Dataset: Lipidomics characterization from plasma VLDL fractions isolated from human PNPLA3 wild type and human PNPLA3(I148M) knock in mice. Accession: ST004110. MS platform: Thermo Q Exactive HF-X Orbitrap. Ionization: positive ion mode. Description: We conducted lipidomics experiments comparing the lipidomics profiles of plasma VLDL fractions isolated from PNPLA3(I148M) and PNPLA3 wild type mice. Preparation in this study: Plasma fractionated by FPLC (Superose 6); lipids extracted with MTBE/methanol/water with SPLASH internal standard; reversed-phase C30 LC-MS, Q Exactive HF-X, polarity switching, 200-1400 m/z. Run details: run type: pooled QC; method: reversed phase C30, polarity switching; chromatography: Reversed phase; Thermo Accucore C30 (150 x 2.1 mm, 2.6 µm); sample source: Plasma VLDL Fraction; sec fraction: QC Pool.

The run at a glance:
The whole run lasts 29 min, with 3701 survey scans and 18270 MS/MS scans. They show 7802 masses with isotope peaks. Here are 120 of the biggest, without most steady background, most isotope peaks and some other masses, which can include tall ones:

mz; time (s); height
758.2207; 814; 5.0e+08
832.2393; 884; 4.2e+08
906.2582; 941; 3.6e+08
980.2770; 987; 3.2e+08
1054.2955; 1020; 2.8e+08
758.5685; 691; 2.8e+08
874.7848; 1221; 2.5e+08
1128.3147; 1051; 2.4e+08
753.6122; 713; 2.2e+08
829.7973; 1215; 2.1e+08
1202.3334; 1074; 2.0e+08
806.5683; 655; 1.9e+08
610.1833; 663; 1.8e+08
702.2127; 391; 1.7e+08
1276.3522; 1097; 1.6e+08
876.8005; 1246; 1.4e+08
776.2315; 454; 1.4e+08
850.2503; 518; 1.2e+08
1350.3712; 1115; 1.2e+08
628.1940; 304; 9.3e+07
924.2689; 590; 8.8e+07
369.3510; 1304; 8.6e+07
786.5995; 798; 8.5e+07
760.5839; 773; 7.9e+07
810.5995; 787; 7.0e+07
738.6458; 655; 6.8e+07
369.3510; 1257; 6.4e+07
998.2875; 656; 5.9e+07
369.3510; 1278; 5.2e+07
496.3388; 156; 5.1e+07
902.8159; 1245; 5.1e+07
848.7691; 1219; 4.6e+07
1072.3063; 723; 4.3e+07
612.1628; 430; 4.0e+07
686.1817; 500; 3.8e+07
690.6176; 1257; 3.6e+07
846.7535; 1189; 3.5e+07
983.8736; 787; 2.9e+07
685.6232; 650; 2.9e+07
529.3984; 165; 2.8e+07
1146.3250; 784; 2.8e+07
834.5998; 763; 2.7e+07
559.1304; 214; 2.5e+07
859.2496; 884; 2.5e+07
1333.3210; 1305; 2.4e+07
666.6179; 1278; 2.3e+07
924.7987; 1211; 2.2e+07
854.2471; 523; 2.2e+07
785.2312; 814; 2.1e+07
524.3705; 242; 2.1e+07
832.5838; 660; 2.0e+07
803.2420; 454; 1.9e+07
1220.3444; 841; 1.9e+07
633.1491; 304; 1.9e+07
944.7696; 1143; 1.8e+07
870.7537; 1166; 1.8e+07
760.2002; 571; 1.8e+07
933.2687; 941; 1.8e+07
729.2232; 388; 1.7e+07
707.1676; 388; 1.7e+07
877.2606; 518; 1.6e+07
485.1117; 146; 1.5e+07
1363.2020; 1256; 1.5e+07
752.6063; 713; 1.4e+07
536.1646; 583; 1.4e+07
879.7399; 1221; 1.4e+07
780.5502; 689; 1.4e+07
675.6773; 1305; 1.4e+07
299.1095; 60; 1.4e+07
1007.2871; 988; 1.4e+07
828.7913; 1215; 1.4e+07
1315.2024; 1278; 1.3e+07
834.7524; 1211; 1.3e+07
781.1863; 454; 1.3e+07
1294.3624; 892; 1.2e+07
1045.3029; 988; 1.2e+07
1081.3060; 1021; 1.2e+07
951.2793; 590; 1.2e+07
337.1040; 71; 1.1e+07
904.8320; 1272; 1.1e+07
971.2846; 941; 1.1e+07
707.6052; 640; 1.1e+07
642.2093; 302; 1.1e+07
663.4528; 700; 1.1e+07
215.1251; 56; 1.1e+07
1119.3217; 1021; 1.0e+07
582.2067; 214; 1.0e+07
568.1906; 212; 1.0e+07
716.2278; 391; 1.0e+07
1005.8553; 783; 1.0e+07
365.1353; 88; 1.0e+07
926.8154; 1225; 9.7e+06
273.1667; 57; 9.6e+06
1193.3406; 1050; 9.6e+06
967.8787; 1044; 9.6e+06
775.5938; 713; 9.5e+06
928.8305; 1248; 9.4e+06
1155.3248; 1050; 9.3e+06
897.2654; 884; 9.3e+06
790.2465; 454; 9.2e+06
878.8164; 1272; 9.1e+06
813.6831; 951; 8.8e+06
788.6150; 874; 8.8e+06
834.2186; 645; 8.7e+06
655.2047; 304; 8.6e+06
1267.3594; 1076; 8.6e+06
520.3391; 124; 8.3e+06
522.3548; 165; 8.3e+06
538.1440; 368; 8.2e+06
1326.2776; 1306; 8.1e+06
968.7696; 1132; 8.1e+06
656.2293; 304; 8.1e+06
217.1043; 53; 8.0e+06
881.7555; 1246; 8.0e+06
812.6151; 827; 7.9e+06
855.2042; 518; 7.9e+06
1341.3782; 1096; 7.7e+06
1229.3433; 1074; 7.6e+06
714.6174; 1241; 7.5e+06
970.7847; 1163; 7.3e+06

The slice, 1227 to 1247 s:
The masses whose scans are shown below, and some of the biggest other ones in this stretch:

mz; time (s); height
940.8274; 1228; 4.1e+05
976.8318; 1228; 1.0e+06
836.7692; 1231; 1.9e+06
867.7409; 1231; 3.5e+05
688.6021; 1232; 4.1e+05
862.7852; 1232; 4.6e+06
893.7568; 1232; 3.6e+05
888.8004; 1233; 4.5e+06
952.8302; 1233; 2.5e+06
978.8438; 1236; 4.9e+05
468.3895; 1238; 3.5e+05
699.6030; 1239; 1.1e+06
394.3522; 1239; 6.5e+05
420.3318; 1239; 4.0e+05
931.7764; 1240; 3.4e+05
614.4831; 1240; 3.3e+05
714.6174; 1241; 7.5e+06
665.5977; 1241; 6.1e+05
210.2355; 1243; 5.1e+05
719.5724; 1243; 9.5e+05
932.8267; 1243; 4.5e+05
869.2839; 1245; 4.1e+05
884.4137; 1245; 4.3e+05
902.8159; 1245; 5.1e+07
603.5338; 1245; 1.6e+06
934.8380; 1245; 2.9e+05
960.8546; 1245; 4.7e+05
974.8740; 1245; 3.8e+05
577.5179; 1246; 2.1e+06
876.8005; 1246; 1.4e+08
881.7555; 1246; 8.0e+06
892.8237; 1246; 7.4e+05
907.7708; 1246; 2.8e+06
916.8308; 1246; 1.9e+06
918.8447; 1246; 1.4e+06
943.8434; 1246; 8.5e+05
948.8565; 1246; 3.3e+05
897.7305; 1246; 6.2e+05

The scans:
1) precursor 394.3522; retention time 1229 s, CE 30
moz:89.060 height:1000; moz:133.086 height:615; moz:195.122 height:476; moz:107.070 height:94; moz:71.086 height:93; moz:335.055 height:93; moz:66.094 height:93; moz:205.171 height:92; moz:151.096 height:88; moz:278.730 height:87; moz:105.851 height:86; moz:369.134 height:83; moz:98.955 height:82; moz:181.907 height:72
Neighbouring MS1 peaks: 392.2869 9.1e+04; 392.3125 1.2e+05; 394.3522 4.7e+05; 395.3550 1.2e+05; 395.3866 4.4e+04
Likely formula C21H44O5 ([M+NH4]+, ion C21H48NO5+). Confidence 0.94.
Chance of each structure for C21H44O5 [M+NH4]+: 0.09 2-[2-[2-(2-tridecoxyethoxy)ethoxy]ethoxy]ethanol, CCCCCCCCCCCCCOCCOCCOCCOCCO; 0.06 2-[2-[2-(2-tridecan-7-yloxyethoxy)ethoxy]ethoxy]ethanol, CCCCCCC(CCCCCC)OCCOCCOCCOCCO; 0.04 CCCCCCCCCCCC(C)OCCOCCOCCOCCO (in silico); 0.81 something else

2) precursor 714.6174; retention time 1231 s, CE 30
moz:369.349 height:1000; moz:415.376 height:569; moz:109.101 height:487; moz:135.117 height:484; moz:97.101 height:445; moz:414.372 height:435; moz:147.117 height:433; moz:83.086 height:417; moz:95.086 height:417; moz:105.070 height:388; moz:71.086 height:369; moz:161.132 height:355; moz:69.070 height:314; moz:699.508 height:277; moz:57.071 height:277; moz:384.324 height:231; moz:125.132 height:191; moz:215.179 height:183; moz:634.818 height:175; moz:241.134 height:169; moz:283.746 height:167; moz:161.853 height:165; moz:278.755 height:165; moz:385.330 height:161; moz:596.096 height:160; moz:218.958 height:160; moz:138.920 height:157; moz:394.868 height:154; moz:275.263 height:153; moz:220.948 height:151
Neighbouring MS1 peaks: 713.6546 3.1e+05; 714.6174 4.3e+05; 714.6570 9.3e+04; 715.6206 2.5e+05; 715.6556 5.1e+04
Peaks explained: 414.372 C28H48NO+, 135.117 C10H15+, 109.101 C8H13+, 97.101 C7H13+. Best ion formula, uncertain: C49H80NO2+. Confidence 0.74.

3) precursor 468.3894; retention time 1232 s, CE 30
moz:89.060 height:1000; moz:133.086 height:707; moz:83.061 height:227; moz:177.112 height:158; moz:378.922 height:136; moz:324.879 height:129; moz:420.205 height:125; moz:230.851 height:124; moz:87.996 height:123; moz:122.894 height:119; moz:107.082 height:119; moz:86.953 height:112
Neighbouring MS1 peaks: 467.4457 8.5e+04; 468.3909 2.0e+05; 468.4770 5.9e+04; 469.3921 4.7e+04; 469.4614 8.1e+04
Best ion formula, uncertain: C24H54NO7+. The call may need more than this one scan. Confidence 0.73.

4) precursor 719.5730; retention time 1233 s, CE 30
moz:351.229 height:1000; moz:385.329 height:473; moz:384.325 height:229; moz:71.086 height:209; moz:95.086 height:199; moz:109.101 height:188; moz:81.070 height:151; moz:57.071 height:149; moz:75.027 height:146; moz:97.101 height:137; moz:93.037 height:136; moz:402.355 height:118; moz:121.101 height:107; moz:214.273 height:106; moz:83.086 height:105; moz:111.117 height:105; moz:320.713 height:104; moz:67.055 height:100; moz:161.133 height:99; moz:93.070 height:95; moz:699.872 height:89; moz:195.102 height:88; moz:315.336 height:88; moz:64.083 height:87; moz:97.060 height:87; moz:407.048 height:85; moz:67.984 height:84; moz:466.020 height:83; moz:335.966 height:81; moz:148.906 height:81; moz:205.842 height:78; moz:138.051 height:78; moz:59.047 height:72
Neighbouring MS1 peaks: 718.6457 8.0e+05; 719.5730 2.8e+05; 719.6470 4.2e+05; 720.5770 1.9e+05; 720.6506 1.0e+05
Best ion formula, uncertain: C49H76NaO2+. This ion alone may not settle the call. The spectrum may be mixed.

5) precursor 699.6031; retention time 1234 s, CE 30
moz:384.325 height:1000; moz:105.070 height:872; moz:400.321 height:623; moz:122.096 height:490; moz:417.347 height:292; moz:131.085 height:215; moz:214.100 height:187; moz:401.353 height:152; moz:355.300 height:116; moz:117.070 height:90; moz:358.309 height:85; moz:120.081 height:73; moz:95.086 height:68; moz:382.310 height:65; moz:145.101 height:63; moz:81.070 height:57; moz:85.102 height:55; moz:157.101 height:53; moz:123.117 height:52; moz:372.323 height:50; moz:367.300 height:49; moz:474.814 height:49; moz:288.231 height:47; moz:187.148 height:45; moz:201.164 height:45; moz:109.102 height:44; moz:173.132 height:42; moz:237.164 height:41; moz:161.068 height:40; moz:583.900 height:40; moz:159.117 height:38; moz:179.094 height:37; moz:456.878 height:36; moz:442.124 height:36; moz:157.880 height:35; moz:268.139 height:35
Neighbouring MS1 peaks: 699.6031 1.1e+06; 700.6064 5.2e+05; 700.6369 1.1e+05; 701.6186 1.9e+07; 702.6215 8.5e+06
Fragment formulas: 417.347 C26H45N2O2+, 401.353 C26H45N2O+, 400.321 C26H42NO2+, 131.085 C10H11+, 122.096 C8H12N+, 105.070 C8H9+. Best ion formula, uncertain: C44H79N2O4+. Confidence 0.64.
Chance of each structure for C44H78N2O4 [M+H]+: 0.15 CCCCCCC(O)CC=CCCCCCCCC(=O)NCc1cccc(CNC(=O)CCCCCCCCCCC(O)CCCCCC)c1 (in silico); 0.85 something else

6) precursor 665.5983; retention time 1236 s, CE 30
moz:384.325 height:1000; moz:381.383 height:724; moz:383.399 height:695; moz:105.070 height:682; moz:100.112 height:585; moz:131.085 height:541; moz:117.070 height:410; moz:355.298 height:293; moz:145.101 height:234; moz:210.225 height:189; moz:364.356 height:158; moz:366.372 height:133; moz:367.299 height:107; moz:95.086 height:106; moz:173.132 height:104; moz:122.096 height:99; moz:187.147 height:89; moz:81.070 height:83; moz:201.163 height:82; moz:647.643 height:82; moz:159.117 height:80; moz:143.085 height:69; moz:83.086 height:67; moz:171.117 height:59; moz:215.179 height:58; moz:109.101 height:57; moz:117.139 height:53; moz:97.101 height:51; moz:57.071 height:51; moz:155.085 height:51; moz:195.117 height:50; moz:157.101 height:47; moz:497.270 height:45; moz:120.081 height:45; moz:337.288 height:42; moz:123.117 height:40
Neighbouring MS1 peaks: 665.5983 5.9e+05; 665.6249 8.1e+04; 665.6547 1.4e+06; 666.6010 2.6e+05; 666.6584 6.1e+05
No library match. No formula scored well. Small ions: 145.101 C11H13+, 131.085 C10H11+, 117.070 C9H9+, 105.070 C8H9+, 100.112 C6H14N+. The spectrum may be mixed.

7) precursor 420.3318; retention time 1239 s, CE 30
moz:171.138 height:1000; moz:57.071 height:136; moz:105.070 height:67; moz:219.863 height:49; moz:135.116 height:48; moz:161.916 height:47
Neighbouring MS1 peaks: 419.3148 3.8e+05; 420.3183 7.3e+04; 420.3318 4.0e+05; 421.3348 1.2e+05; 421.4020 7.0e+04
Assigned product ions: 171.138 C10H19O2+, 105.070 C8H9+, 57.071 C4H9+. Likely formula C22H42O6 ([M+NH4]+, ion C22H46NO6+). Confidence 0.93.
Chance of each structure for C22H42O6 [M+NH4]+: 0.22 Triethylene glycol bis(2-ethylhexanoate), CCCCC(CC)C(=O)OCCOCCOCCOC(=O)C(CC)CCCC; 0.78 something else

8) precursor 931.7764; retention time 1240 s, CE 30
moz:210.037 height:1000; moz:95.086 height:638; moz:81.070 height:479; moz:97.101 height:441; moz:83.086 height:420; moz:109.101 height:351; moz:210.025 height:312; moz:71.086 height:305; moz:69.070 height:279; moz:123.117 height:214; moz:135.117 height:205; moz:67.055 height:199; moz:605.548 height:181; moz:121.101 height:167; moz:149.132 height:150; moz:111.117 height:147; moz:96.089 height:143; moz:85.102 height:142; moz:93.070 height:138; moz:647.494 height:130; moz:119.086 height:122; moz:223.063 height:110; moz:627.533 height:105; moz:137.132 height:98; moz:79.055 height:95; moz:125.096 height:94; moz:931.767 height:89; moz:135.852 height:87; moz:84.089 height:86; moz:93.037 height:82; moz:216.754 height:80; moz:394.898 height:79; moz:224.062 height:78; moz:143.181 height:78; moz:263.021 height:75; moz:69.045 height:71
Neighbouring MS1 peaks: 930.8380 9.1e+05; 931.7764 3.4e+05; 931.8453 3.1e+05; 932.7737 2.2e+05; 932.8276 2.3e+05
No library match. No formula scored well. Small ions: 109.101 C8H13+, 97.101 C7H13+, 95.086 C7H11+, 83.086 C6H11+, 81.070 C6H9+.

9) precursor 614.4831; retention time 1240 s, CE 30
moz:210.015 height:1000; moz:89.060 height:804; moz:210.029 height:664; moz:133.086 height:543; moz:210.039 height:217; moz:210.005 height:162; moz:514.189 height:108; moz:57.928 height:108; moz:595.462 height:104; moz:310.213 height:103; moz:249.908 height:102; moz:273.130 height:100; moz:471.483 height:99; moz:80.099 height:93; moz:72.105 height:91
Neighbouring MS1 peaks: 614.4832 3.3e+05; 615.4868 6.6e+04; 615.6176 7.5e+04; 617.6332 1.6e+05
Assigned ions: 133.086 C6H13O3+, 89.060 C4H9O2+. Best ion formula, uncertain: C31H68NO10+.

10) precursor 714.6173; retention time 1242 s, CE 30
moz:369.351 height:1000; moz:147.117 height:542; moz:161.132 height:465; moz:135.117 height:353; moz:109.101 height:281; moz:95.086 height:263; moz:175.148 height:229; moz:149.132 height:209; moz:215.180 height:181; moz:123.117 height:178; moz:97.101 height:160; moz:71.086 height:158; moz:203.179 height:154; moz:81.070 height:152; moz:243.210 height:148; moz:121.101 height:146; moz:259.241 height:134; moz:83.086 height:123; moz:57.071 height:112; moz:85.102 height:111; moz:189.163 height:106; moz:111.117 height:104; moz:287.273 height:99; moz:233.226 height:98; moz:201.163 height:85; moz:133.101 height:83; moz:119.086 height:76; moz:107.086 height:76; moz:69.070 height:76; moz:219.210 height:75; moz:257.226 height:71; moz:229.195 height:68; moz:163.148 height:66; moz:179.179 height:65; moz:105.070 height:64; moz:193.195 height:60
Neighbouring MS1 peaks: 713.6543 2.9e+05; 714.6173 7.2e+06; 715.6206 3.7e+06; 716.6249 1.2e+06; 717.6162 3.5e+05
Assigned product ions: 175.148 C13H19+, 161.132 C12H17+, 147.117 C11H15+, 135.117 C10H15+, 109.101 C8H13+, 95.086 C7H11+. [M+NH4]+ of CE 22:6, C49H76O2 (rule-based lipid annotation). The chain is known only by its carbons and double bonds.

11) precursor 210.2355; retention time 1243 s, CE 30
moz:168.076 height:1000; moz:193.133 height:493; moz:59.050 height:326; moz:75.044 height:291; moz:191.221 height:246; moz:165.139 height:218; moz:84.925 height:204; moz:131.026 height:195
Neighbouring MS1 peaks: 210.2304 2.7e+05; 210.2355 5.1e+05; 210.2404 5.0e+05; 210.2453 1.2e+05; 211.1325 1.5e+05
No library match. No formula scored well. The spectrum may be mixed.

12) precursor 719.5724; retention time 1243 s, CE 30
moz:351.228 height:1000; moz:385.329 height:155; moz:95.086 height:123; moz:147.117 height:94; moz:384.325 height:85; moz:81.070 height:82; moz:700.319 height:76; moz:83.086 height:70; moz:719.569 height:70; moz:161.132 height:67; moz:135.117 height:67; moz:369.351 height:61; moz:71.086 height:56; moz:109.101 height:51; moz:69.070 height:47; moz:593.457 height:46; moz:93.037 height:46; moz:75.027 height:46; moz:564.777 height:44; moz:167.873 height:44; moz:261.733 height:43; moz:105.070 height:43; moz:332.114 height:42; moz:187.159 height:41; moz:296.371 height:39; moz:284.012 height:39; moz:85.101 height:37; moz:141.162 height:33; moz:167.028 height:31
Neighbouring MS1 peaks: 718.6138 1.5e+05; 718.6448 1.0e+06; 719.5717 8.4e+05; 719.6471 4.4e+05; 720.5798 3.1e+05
Appears at about the same time as scan 10, and together they fit one molecule, C49H76O2, as [M+NH4]+ there and [M+Na]+ here. So this ion is probably C49H76NaO2+.

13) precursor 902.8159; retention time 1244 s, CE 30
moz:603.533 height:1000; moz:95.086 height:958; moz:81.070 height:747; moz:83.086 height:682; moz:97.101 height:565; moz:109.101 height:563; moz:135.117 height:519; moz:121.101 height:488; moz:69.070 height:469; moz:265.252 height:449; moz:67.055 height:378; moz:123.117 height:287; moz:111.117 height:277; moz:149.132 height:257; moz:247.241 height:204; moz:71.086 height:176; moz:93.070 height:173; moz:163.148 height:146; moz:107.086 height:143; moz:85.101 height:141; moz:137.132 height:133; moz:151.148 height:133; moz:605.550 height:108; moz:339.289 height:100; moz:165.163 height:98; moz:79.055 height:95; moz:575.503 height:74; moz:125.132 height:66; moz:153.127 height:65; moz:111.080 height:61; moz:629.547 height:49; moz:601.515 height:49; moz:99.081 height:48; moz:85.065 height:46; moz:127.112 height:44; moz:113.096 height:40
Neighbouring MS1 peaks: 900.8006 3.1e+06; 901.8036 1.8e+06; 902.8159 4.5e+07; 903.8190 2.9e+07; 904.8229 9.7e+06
Level 3: TG 54:3 | C57H104O6 | [M+NH4]+.

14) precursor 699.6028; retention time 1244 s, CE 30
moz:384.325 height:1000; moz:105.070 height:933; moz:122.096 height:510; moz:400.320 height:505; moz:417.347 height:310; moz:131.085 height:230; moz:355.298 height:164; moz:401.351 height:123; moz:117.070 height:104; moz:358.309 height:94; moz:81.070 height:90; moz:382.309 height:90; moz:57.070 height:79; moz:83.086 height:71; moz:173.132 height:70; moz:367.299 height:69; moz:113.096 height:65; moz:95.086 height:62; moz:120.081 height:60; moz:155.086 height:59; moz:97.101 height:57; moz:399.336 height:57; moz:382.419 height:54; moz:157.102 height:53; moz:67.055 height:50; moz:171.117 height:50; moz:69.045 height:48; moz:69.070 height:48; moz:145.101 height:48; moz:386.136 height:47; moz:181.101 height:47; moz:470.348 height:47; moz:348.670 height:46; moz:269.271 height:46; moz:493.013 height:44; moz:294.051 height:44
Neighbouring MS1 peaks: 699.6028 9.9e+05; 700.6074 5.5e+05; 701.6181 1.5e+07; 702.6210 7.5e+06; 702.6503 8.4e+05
Fragments: 131.085 C10H11+, 122.096 C8H12N+, 117.070 C9H9+, 105.070 C8H9+. Best ion formula, uncertain: C44H79N2O4+. Confidence 0.64.
Chance of each structure for C44H78N2O4 [M+H]+: 0.15 CCCCCCC(O)CC=CCCCCCCCC(=O)NCc1cccc(CNC(=O)CCCCCCCCCCC(O)CCCCCC)c1 (in silico); 0.85 something else

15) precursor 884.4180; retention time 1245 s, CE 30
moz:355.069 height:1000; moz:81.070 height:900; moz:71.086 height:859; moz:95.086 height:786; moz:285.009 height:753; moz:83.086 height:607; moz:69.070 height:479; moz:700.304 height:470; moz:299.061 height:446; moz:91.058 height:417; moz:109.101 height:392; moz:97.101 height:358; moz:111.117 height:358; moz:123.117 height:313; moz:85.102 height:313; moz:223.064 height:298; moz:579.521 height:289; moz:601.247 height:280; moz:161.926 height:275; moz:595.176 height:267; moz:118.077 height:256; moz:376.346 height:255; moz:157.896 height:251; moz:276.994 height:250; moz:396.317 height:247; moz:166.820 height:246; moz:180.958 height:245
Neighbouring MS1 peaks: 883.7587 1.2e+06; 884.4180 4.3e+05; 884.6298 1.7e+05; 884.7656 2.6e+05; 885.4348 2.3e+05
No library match. No formula scored well. Small ions: 95.086 C7H11+, 83.086 C6H11+, 81.070 C6H9+, 71.086 C5H11+, 69.070 C5H9+. The spectrum may be mixed.

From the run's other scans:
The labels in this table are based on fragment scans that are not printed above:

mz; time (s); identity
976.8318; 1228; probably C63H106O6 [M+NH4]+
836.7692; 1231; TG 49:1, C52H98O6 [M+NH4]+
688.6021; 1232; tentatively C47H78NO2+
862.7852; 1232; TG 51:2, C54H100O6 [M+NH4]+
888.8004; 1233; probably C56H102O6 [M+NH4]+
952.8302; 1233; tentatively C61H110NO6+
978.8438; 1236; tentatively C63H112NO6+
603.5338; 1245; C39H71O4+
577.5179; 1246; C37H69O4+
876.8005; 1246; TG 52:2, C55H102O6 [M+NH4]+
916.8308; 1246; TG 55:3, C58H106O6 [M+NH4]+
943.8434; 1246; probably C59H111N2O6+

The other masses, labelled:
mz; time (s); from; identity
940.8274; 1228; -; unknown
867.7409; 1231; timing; probably [M+Na]+ of the molecule that gives 862.7852 (TG 51:2)
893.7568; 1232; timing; probably [M+Na]+ of the molecule that gives 888.8004 (C56H102O6)
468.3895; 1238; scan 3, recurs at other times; tentatively C24H54NO7+ (perhaps background, or a peak's tail)
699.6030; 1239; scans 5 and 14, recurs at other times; tentatively C44H79N2O4+ (perhaps background, or a peak's tail)
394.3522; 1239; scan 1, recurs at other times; probably C21H44O5 [M+NH4]+ (perhaps background, or a peak's tail)
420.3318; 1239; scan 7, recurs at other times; probably C22H42O6 [M+NH4]+ (perhaps background, or a peak's tail)
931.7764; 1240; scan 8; unknown
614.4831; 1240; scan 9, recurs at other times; tentatively C31H68NO10+ (perhaps background, or a peak's tail)
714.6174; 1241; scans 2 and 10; CE 22:6, C49H76O2 [M+NH4]+
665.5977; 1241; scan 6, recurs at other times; unknown (perhaps background, or a peak's tail)
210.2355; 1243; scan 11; unknown
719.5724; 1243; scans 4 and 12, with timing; probably [M+Na]+ of the molecule that gives 714.6174 (CE 22:6)
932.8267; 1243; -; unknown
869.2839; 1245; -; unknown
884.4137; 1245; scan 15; unknown
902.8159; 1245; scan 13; TG 54:3, C57H104O6 [M+NH4]+
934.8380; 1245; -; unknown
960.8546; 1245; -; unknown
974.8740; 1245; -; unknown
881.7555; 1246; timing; probably [M+Na]+ of the molecule that gives 876.8005 (TG 52:2)
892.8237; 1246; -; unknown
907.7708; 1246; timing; probably [M+Na]+ of the molecule that gives 902.8159 (TG 54:3)
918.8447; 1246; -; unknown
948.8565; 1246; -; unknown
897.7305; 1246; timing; probably [M+K]+ of the molecule that gives 876.8005 (TG 52:2)

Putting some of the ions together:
- At 1232 s, 2 masses probably come from one molecule, TG 51:2 (C54H100O6): 862.7852 [M+NH4]+ and 867.7409 [M+Na]+.
- At 1233 s, 2 masses probably come from one molecule, C56H102O6: 888.8004 [M+NH4]+ and 893.7568 [M+Na]+.
- At 1241 s, 2 masses probably come from one molecule, CE 22:6 (C49H76O2): 714.6174 [M+NH4]+ and 719.5724 [M+Na]+.
- At 1245 s, 2 masses probably come from one molecule, TG 54:3 (C57H104O6): 902.8159 [M+NH4]+ and 907.7708 [M+Na]+.
- At 1246 s, 3 masses probably come from one molecule, TG 52:2 (C55H102O6): 876.8005 [M+NH4]+, 881.7555 [M+Na]+ and 897.7305 [M+K]+.